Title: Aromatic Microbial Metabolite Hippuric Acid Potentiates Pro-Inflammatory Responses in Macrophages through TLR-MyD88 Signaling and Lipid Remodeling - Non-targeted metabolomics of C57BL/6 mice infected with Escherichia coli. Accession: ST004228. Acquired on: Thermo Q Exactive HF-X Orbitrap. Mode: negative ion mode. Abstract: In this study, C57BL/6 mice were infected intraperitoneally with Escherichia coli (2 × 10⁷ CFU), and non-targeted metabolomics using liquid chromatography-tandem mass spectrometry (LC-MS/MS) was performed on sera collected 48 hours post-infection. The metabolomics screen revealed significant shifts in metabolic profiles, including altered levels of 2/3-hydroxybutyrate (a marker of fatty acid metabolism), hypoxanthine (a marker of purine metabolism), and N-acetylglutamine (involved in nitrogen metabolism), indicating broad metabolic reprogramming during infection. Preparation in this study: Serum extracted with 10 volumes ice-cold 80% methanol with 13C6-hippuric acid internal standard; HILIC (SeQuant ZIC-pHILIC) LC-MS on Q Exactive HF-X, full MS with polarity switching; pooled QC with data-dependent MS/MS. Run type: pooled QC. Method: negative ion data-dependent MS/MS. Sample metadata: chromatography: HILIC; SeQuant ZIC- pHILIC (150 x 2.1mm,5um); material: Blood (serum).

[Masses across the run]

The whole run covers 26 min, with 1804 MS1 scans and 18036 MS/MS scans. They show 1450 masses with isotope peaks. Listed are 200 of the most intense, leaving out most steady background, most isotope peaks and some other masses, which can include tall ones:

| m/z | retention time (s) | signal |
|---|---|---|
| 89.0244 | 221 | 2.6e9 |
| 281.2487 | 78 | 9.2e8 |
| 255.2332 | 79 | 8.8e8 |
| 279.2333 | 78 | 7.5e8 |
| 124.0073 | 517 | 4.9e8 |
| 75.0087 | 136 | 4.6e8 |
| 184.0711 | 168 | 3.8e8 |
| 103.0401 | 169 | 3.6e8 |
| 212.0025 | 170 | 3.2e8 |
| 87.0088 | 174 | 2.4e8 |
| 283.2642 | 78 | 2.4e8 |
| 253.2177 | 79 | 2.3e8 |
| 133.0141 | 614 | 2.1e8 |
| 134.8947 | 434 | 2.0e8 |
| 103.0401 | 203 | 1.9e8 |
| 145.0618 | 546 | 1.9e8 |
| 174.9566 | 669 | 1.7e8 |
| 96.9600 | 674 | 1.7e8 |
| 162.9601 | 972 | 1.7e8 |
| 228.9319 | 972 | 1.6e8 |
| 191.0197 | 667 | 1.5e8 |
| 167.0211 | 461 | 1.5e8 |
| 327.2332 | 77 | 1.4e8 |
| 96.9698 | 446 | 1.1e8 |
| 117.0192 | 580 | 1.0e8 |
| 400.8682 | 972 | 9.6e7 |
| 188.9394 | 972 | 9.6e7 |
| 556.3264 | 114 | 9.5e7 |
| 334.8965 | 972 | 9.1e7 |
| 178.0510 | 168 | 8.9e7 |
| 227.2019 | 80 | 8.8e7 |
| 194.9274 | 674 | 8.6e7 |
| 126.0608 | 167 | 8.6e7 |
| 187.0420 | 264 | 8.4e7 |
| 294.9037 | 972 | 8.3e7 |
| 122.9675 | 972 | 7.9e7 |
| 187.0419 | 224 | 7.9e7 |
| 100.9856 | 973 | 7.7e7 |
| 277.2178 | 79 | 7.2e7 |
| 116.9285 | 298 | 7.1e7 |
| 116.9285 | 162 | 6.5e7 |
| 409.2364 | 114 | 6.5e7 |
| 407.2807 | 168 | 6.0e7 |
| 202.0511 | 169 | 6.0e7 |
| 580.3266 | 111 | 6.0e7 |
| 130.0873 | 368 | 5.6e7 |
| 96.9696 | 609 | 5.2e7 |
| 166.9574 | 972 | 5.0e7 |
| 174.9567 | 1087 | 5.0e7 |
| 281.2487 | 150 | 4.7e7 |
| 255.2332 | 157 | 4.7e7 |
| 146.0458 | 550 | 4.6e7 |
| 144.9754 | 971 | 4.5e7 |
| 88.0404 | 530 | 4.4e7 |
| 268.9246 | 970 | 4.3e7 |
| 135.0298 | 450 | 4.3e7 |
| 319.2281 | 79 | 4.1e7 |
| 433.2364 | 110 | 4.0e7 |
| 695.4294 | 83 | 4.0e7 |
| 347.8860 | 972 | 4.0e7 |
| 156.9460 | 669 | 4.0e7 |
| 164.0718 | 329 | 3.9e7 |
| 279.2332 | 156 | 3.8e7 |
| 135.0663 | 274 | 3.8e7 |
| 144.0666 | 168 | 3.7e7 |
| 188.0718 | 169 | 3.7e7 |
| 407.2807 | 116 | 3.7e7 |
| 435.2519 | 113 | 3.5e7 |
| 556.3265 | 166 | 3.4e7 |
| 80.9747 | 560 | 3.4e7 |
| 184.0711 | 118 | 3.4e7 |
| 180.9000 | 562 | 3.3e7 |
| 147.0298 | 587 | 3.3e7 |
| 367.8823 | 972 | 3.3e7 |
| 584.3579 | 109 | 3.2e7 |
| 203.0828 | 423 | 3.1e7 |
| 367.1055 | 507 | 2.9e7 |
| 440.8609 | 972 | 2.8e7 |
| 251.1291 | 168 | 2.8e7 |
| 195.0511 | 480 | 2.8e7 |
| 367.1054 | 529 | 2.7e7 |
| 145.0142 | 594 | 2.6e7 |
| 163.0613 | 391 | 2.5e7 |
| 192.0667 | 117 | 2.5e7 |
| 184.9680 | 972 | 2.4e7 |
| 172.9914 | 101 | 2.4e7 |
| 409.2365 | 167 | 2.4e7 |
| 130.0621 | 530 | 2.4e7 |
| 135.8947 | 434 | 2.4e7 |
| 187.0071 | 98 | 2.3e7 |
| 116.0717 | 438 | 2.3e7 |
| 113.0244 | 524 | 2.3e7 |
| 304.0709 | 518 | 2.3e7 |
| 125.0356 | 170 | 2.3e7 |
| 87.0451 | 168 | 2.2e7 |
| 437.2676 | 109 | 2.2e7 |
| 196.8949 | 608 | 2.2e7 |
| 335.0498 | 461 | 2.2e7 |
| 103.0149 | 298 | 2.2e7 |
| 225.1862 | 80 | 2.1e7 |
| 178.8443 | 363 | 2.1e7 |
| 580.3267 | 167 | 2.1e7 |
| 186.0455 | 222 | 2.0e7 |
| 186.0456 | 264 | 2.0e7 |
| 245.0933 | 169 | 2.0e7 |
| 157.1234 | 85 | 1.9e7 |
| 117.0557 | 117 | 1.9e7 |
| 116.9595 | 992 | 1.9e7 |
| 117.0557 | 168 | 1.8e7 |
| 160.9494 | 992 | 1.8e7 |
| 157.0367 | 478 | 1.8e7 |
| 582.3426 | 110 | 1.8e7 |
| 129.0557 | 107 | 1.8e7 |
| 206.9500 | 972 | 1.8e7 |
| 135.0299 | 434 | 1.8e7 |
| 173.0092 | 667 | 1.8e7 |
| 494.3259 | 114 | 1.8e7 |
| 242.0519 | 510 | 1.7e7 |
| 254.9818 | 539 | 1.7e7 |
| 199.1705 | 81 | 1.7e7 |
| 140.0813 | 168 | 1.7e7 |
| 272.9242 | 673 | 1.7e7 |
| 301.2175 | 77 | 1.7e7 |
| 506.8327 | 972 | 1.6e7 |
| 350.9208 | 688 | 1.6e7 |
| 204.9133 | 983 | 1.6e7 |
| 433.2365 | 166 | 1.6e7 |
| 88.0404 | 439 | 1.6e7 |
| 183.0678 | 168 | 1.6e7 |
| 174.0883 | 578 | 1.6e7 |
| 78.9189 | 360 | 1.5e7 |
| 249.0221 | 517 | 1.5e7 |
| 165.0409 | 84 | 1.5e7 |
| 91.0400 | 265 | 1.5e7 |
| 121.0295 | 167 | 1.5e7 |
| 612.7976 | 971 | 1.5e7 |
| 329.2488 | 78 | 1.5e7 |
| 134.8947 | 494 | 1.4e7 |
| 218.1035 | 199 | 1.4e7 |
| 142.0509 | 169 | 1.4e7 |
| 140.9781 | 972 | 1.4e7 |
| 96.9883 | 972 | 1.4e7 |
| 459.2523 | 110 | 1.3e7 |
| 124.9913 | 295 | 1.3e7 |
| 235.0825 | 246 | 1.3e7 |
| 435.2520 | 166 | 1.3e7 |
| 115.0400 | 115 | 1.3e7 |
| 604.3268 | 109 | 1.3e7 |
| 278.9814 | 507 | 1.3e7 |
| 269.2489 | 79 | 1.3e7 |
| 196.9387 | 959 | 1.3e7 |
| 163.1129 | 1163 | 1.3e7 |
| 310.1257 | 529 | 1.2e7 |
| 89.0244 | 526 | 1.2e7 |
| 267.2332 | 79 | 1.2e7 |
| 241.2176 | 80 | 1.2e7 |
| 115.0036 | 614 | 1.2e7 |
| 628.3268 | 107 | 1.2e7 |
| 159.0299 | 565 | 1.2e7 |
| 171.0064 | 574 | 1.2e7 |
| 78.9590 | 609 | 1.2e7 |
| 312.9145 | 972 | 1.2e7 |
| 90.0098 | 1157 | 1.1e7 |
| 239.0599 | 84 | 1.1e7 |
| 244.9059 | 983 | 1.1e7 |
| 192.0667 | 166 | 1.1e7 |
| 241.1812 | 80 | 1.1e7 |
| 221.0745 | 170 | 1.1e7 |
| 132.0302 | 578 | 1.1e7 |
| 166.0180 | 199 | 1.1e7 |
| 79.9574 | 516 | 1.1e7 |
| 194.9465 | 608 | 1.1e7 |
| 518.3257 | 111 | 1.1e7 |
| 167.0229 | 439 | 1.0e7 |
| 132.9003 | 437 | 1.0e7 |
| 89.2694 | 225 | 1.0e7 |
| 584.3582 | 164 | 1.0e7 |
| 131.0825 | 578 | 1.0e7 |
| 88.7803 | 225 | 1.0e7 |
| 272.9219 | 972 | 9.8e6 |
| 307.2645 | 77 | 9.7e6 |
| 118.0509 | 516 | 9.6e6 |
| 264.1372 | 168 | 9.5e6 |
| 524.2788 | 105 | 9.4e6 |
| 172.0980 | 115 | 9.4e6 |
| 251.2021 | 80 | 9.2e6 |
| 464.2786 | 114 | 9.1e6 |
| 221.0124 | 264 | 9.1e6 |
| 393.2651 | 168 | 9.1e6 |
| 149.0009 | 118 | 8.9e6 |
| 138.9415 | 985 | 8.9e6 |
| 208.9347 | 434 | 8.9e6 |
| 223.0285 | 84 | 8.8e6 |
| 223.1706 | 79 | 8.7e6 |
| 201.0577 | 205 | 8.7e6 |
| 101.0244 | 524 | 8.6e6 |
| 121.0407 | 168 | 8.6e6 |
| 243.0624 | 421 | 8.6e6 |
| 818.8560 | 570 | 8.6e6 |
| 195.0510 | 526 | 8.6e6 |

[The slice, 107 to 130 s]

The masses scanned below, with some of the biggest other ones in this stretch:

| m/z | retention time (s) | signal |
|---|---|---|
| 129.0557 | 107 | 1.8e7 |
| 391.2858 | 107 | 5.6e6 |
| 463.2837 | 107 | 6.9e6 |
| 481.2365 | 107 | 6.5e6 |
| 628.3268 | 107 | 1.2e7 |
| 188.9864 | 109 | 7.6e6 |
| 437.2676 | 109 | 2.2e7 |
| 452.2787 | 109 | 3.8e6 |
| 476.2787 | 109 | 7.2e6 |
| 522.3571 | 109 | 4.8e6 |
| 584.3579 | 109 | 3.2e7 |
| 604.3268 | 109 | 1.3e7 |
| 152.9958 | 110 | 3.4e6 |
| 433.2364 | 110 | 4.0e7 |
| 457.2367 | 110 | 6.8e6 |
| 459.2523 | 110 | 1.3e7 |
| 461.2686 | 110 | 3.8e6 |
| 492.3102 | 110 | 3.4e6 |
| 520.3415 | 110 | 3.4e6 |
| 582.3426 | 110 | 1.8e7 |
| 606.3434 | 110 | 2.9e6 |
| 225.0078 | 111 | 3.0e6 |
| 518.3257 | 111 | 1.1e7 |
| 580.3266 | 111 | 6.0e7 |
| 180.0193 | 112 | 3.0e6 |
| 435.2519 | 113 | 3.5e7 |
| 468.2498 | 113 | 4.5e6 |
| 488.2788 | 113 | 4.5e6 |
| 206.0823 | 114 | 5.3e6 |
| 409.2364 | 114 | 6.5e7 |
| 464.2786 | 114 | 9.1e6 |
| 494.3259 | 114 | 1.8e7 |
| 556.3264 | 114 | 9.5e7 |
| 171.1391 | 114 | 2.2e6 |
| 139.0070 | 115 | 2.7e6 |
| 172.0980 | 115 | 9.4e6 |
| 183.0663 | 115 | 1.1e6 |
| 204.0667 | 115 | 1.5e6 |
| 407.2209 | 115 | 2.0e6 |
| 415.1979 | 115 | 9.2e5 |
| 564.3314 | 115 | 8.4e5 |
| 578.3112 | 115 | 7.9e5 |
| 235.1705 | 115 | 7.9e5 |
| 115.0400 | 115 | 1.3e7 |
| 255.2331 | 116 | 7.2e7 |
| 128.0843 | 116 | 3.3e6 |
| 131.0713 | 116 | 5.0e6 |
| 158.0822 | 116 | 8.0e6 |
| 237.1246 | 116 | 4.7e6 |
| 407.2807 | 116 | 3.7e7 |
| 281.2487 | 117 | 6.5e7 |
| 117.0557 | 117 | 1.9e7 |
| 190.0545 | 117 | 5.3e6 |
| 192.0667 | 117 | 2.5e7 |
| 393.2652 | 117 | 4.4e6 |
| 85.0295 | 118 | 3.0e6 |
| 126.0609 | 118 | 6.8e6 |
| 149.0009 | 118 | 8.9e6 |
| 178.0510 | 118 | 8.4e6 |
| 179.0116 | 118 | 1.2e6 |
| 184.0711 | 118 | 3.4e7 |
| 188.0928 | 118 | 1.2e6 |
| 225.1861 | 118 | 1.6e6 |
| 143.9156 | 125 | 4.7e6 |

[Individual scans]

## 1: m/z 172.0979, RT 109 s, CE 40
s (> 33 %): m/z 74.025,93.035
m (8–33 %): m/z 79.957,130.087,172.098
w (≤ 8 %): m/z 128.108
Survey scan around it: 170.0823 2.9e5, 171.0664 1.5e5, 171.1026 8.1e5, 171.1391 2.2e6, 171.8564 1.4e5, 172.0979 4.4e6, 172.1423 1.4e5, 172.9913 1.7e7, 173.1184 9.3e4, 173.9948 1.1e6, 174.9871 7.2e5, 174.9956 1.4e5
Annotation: Likely formula C8H15NO3 ([M-H]-, ion C8H14NO3-). Likely class: Carboxylic acids and derivatives.
Ranked candidates for C8H15NO3 [M-H]-: N-acetyl-l-leucine, CC(=O)NC(CC(C)C)C(=O)O 38%; N-acetyl-d-norleucine, CCCCC(NC(C)=O)C(=O)O 9%; N-Acetyl-allo-isoleucine, CCC(C)C(NC(C)=O)C(=O)O 8%; not listed 45%
Peak assignments: 172.098: C8H14NO3- (precursor); 130.087: C6H12NO2- (C2H2O lost); 128.108: C7H14NO- (CO2 lost); 93.035: C6H5O-; 74.025: C2H4NO2- (C6H10O lost)

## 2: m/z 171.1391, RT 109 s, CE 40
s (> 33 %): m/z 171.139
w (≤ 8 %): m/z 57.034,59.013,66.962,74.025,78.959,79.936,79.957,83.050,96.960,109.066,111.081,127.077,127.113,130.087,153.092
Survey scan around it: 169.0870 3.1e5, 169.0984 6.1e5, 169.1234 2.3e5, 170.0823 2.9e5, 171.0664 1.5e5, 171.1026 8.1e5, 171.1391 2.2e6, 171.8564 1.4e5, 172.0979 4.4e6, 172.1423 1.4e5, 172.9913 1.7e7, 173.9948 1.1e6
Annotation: Composition C10H19O2-; not identified further. A better scan would help confirm this.

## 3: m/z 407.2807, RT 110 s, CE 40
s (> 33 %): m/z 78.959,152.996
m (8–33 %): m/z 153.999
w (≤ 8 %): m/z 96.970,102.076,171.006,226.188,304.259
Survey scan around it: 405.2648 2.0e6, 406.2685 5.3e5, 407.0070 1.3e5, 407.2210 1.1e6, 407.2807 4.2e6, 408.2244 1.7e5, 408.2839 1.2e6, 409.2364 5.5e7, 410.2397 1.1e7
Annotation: Ion formula probably C24H39O5-. Much of the strong signal is not assigned to this ion.

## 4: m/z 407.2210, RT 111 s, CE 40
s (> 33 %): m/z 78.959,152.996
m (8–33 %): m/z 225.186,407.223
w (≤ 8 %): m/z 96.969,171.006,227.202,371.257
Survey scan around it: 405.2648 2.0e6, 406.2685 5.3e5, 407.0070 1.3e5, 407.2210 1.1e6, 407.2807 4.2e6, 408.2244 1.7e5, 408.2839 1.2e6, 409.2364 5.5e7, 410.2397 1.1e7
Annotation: Lipid LPA 16:1 (C19H37O7P, [M-H]-); chains and positions are not fixed.
Peak assignments: 407.223: C19H36O7P- (precursor); 225.186: C14H25O2-; 152.996: C3H6O5P-; 78.959: O3P-

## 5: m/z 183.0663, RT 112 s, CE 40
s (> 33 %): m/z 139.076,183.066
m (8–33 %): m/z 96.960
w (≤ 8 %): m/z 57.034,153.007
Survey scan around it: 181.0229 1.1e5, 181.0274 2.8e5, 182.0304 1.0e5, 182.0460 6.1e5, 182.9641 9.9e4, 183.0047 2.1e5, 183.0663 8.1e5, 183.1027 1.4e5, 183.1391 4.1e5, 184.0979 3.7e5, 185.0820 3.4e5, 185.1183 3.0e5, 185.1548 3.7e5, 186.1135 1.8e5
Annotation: Likely formula C9H12O4 ([M-H]-, ion C9H11O4-).
Peak assignments: 183.066: C9H11O4- (precursor); 139.076: C8H11O2- (CO2 lost); 57.034: C3H5O-

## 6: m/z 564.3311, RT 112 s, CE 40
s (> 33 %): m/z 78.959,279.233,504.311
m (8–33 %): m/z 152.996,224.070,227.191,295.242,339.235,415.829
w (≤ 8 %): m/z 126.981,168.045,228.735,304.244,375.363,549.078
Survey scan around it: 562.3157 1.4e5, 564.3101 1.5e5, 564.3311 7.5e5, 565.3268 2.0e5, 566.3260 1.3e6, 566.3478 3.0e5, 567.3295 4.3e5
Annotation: Fragments are those of a lysophosphatidylcholine. Mass fits LPC 18:2, C26H50NO7P, as [M+HCOO]-.
Peak assignments: 375.363: C26H47O-; 295.242: C22H31-; 279.233: C18H31O2-; 224.070: C7H15NO5P-; 168.045: C11H6NO-; 152.996: C3H6O5P-; 126.981: CH4O5P-; 78.959: O3P-

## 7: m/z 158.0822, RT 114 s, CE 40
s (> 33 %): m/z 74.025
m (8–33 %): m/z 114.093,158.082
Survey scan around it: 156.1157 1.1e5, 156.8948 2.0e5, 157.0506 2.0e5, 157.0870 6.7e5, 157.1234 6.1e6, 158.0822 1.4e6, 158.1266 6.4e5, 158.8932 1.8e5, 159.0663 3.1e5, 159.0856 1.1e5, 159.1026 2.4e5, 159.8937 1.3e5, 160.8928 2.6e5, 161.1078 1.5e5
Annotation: Likely formula C7H13NO3 ([M-H]-, ion C7H12NO3-). Likely class: Carboxylic acids and derivatives.
Ranked candidates for C7H13NO3 [M-H]-: Isovalerylglycine, CC(C)CC(=O)NCC(=O)O 16%; 2-methylbutyrylglycine, CCC(C)C(=O)NCC(=O)O 11%; Gly-C5:0, CCCCC(=O)NCC(=O)O 3%; not listed 70%
Peak assignments: 158.082: C7H12NO3- (precursor); 114.093: C6H12NO- (CO2 lost); 74.025: C2H4NO2- (C5H8O lost)

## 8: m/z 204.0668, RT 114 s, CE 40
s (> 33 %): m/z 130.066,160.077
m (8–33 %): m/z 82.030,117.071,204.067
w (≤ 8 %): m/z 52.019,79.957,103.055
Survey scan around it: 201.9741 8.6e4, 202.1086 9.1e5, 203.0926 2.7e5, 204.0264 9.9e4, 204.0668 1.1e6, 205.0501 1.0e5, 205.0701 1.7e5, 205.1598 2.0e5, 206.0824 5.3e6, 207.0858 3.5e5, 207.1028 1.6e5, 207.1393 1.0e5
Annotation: Composition C11H10NO3-; not identified further.
Peak assignments: 204.067: C11H10NO3- (precursor); 160.077: C10H10NO- (CO2 lost); 130.066: C9H8N- (C2H2O3 lost); 117.071: C9H9- (C2HNO3 lost); 103.055: C8H7-; 82.030: C4H4NO-

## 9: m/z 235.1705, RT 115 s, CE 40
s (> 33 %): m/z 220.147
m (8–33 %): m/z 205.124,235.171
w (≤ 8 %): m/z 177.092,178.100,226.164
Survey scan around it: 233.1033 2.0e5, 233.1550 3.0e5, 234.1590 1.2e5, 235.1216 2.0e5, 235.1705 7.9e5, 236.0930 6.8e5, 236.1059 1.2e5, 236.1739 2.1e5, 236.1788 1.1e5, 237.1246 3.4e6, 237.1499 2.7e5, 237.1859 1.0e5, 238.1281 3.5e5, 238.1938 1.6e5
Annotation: Likely formula C15H24O2 ([M-H]-, ion C15H23O2-). Likely class: Phenols.
Ranked candidates for C15H24O2 [M-H]-: 2,6-di-tert-butyl-4-methoxyphenol, COc1cc(C(C)(C)C)c(O)c(C(C)(C)C)c1 31%; 2,5-Di-tert-butyl-4-methoxyphenol, COc1cc(C(C)(C)C)c(O)cc1C(C)(C)C 16%; not listed 53%
Peak assignments: 235.171: C15H23O2- (precursor); 220.147: C14H20O2-•; 205.124: C13H17O2- (C2H6 lost); 177.092: C11H13O2- (C4H10 lost)

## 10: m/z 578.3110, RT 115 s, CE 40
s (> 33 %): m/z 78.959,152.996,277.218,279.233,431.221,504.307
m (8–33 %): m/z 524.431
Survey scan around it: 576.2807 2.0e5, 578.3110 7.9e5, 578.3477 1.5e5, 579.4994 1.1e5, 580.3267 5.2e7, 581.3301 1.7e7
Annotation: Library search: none. Ranked ion formulas (unconfirmed): C27H49NO10P- 0.49.

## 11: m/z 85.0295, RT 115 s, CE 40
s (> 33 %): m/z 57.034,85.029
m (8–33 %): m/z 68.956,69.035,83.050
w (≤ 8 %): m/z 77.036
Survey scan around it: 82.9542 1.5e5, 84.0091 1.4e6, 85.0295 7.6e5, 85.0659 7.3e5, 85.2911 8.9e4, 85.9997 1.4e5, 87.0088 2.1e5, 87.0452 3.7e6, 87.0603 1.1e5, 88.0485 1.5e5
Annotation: Composition C4H5O2-; not identified further. Possibly formed in the source.
Peak assignments: 85.029: C4H5O2- (precursor); 57.034: C3H5O- (CO lost)

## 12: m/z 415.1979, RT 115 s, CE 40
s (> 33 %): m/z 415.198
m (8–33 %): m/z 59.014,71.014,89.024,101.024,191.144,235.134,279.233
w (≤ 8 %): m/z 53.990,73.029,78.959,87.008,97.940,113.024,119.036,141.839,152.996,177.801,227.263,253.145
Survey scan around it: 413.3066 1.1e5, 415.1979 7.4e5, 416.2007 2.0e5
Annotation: Likely formula C20H32O9 ([M-H]-, ion C20H31O9-).
Peak assignments: 415.198: C20H31O9- (precursor); 253.145: C14H21O4-; 235.134: C14H19O3-; 191.144: C13H19O-; 119.036: C4H7O4-; 113.024: C5H5O3-; 101.024: C4H5O3-; 89.024: C3H5O3-; 73.029: C3H5O2-; 71.014: C3H3O2-; 59.014: C2H3O2-

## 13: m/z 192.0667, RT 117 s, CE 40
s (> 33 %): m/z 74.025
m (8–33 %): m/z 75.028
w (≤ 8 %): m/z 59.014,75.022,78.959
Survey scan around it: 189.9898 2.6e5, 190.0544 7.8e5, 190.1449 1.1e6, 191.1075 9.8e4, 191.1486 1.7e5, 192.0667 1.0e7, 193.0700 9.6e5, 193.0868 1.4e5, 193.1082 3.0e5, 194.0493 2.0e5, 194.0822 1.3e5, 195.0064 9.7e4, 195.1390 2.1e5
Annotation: Likely Phenylacetylglycine, O=C(O)CNC(=O)Cc1ccccc1 (C10H11NO3, [M-H]-).
Ranked candidates for C10H11NO3 [M-H]-: Phenylacetylglycine, O=C(O)CNC(=O)Cc1ccccc1 79%; not listed 21%
Peak assignments: 74.025: C2H4NO2- glycinate; 59.014: C2H3O2- acetate or sugar cross-ring ion

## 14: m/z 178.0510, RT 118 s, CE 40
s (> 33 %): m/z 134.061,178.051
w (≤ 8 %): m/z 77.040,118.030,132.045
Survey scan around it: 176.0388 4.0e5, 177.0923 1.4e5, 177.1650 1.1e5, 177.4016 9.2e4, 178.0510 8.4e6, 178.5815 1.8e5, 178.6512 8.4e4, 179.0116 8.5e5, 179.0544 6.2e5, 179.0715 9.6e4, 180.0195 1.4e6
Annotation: [M-H]- of C9H9NO3; best candidate, uncertain: Hippuric acid, O=C(O)CNC(=O)c1ccccc1.
Ranked candidates for C9H9NO3 [M-H]-: Hippuric acid, O=C(O)CNC(=O)c1ccccc1 68%; not listed 32%
Peak assignments: 178.051: C9H8NO3- (precursor); 134.061: C8H8NO- (CO2 lost); 118.030: C7H4NO- (C2H4O2 lost)

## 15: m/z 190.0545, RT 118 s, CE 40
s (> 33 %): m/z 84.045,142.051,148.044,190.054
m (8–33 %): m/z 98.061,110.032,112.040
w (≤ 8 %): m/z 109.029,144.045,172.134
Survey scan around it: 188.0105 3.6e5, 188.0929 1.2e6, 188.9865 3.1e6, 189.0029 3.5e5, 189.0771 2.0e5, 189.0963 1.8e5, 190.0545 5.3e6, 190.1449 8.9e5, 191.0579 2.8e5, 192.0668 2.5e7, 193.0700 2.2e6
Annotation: N-acetyl-dl-methionine, C7H13NO3S, [M-H]-, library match (level 2). SMILES CC(O)=NC(CCSC)C(=O)O. Compound class: Organic acids and derivatives / Carboxylic acids and derivatives.
Peak assignments: 190.054: C7H12NO3S- (precursor); 148.044: C5H10NO2S- (C2H2O lost); 142.051: C6H8NO3- (CH4S lost); 112.040: C5H6NO2- (C2H6OS lost); 98.061: C5H8NO- (C2H4O2S lost); 84.045: C4H6NO-

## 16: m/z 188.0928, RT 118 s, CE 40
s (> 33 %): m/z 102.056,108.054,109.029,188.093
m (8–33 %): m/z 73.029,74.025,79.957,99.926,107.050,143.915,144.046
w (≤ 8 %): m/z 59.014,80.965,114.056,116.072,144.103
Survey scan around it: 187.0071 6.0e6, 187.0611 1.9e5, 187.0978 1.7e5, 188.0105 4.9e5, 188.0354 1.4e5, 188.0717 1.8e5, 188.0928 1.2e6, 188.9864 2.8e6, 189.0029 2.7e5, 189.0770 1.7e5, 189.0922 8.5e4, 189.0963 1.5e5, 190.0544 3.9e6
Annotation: Likely formula C8H15NO4 ([M-H]-, ion C8H14NO4-). Likely class: Carboxylic acids and derivatives.
Peak assignments: 188.093: C8H14NO4- (precursor); 144.103: C7H14NO2- (CO2 lost); 116.072: C5H10NO2- (C3H4O2 lost); 114.056: C5H8NO2- (C3H6O2 lost); 109.029: C6H5O2-; 107.050: C7H7O-; 102.056: C4H8NO2- (C4H6O2 lost); 74.025: C2H4NO2-; 73.029: C3H5O2-; 59.014: C2H3O2-

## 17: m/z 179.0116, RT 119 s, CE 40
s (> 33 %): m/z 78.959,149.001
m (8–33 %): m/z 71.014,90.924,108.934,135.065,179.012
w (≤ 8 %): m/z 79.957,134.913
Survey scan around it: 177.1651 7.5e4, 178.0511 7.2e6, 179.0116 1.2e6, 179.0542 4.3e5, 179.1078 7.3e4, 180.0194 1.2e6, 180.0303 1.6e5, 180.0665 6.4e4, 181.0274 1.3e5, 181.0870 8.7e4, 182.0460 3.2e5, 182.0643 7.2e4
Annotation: Ion formula probably C5H8O5P-.
Ranked candidates for C5H9O5P [M-H]-: O=P12OCC(CO)(CO1)CO2 25%; not listed 75%
Peak assignments: 179.012: C5H8O5P- (precursor); 149.001: C4H6O4P- (CH2O lost); 78.959: O3P-; 71.014: C3H3O2-

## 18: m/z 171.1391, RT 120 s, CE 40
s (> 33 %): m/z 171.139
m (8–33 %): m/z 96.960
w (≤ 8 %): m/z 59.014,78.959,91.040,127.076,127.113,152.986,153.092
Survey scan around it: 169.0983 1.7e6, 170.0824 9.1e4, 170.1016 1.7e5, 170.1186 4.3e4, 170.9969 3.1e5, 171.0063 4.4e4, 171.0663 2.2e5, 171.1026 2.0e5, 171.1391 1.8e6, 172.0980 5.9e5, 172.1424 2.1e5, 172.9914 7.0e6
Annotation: Composition C10H19O2-; not identified further. A better scan would help confirm this.

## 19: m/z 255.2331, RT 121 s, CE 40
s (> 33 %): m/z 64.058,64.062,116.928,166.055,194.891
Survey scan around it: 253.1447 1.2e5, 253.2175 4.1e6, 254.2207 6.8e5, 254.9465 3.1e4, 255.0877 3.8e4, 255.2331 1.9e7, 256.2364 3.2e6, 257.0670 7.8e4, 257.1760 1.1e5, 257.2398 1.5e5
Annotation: Ion formula probably C16H31O2-. Possibly formed in the source. Much of the strong signal is not assigned to this ion.

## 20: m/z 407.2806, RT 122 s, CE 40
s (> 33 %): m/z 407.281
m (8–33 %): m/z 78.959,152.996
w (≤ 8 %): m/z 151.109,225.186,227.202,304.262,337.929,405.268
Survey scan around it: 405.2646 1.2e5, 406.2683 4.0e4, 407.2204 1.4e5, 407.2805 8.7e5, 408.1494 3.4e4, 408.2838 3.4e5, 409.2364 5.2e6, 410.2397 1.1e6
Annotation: Ion formula probably C24H39O5-.

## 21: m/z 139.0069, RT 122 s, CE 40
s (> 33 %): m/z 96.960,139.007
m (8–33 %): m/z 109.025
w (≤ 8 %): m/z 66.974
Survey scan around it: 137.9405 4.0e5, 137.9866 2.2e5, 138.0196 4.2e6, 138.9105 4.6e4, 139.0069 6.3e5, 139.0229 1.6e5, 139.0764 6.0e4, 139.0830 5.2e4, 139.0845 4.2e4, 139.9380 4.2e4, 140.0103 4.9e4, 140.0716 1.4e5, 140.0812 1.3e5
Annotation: Ion formula probably C3H7O4S-.
Peak assignments: 139.007: C3H7O4S- (precursor); 96.960: HO4S- (C3H6 lost)

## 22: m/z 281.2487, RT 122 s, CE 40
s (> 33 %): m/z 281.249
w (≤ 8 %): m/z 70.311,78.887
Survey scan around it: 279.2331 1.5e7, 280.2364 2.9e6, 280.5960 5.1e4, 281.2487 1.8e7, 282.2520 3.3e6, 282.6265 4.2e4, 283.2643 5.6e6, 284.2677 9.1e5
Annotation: Ion formula probably C18H33O2-. Possibly formed in the source.

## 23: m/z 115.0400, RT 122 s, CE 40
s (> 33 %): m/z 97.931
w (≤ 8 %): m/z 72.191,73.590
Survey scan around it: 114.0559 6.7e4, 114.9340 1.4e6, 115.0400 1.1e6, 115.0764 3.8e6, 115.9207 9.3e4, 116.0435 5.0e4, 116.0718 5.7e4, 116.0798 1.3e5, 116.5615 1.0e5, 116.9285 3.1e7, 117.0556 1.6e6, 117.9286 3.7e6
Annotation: Composition C5H7O3-; not identified further. A better scan would help confirm this. The spectrum may be mixed.

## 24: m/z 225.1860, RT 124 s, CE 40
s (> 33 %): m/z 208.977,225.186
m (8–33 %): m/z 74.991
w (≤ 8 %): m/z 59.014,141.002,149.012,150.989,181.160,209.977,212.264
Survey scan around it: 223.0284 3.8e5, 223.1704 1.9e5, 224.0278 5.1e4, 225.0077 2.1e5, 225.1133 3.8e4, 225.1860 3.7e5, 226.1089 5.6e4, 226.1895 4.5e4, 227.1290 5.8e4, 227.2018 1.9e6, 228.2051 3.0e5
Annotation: Composition C14H25O2-; not identified further.

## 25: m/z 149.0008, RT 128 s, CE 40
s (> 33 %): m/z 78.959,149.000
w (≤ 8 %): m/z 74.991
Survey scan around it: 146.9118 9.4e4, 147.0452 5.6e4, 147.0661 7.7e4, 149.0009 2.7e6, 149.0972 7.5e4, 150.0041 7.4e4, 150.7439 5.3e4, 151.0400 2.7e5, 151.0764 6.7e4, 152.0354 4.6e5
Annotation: Likely formula C4H7O4P ([M-H]-, ion C4H6O4P-).
Peak assignments: 149.000: C4H6O4P- (precursor); 78.959: O3P- (C4H6O lost)

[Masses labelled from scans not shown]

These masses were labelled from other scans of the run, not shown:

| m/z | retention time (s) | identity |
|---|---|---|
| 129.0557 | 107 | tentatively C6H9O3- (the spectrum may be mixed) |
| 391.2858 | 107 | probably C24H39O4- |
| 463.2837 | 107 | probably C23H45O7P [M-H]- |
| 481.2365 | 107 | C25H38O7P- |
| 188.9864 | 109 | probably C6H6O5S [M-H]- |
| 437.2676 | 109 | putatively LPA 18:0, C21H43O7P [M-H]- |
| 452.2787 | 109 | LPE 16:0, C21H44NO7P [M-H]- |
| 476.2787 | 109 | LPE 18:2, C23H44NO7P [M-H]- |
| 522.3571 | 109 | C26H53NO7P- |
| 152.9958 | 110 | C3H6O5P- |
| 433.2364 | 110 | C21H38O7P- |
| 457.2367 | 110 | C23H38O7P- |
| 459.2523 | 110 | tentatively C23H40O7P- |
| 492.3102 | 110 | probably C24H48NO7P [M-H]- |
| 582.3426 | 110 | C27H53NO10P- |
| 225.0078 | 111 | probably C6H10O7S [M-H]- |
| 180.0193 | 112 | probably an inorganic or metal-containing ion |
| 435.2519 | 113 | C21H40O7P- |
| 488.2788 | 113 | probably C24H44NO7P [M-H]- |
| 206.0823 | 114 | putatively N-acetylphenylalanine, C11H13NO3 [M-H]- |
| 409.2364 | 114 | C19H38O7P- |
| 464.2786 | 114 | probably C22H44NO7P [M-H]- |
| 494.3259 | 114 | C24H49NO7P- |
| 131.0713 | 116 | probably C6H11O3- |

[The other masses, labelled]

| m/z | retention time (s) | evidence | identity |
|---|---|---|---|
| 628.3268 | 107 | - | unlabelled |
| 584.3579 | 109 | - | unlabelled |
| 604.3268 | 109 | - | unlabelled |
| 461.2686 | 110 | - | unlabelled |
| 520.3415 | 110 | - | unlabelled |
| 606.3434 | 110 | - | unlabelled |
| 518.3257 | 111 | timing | probably [M-H]- of the molecule that gives 564.3314 (LPC 18:2) |
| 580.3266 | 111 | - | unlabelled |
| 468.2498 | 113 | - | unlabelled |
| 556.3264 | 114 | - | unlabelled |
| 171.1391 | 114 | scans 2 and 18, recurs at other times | probably C10H19O2- (perhaps background, or a peak's tail) |
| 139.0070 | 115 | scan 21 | tentatively C3H7O4S- |
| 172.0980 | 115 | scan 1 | probably C8H15NO3 [M-H]- |
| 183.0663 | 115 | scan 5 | probably C9H12O4 [M-H]- |
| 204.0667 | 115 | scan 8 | C11H10NO3- |
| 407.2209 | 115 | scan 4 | LPA 16:1, C19H37O7P [M-H]- |
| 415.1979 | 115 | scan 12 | probably C20H32O9 [M-H]- |
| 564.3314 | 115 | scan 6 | LPC 18:2, C26H50NO7P [M+HCOO]- |
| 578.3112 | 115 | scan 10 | unlabelled |
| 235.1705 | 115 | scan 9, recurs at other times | probably C15H24O2 [M-H]- (perhaps background, or a peak's tail) |
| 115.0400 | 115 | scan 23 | probably C5H7O3- (the spectrum may be mixed) |
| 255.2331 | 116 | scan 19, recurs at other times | tentatively C16H31O2- (the spectrum may be mixed) (perhaps background, or a peak's tail) |
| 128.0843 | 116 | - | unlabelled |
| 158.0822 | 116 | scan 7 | probably C7H13NO3 [M-H]- |
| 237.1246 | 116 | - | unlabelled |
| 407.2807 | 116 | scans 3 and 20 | tentatively C24H39O5- (the spectrum may be mixed) |
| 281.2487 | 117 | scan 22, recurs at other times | tentatively C18H33O2- (perhaps background, or a peak's tail) |
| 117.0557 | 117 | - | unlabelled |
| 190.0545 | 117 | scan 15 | putatively N-acetyl-dl-methionine, C7H13NO3S [M-H]- |
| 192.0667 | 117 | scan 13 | likely Phenylacetylglycine, C10H11NO3 [M-H]- |
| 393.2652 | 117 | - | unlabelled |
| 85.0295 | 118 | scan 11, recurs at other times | C4H5O2- (perhaps background, or a peak's tail) |
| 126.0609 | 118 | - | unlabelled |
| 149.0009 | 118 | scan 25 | probably C4H7O4P [M-H]- |
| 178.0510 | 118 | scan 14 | tentatively Hippuric acid, C9H9NO3 [M-H]- |
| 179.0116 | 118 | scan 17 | tentatively C5H8O5P- |
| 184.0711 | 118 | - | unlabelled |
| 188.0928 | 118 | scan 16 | probably C8H15NO4 [M-H]- |
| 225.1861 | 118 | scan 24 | probably C14H25O2- |
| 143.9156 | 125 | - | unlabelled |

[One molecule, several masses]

- At 115 s, 2 masses probably come from one molecule, LPC 18:2 (C26H50NO7P): 564.3314 [M+HCOO]- and 518.3257 [M-H]-.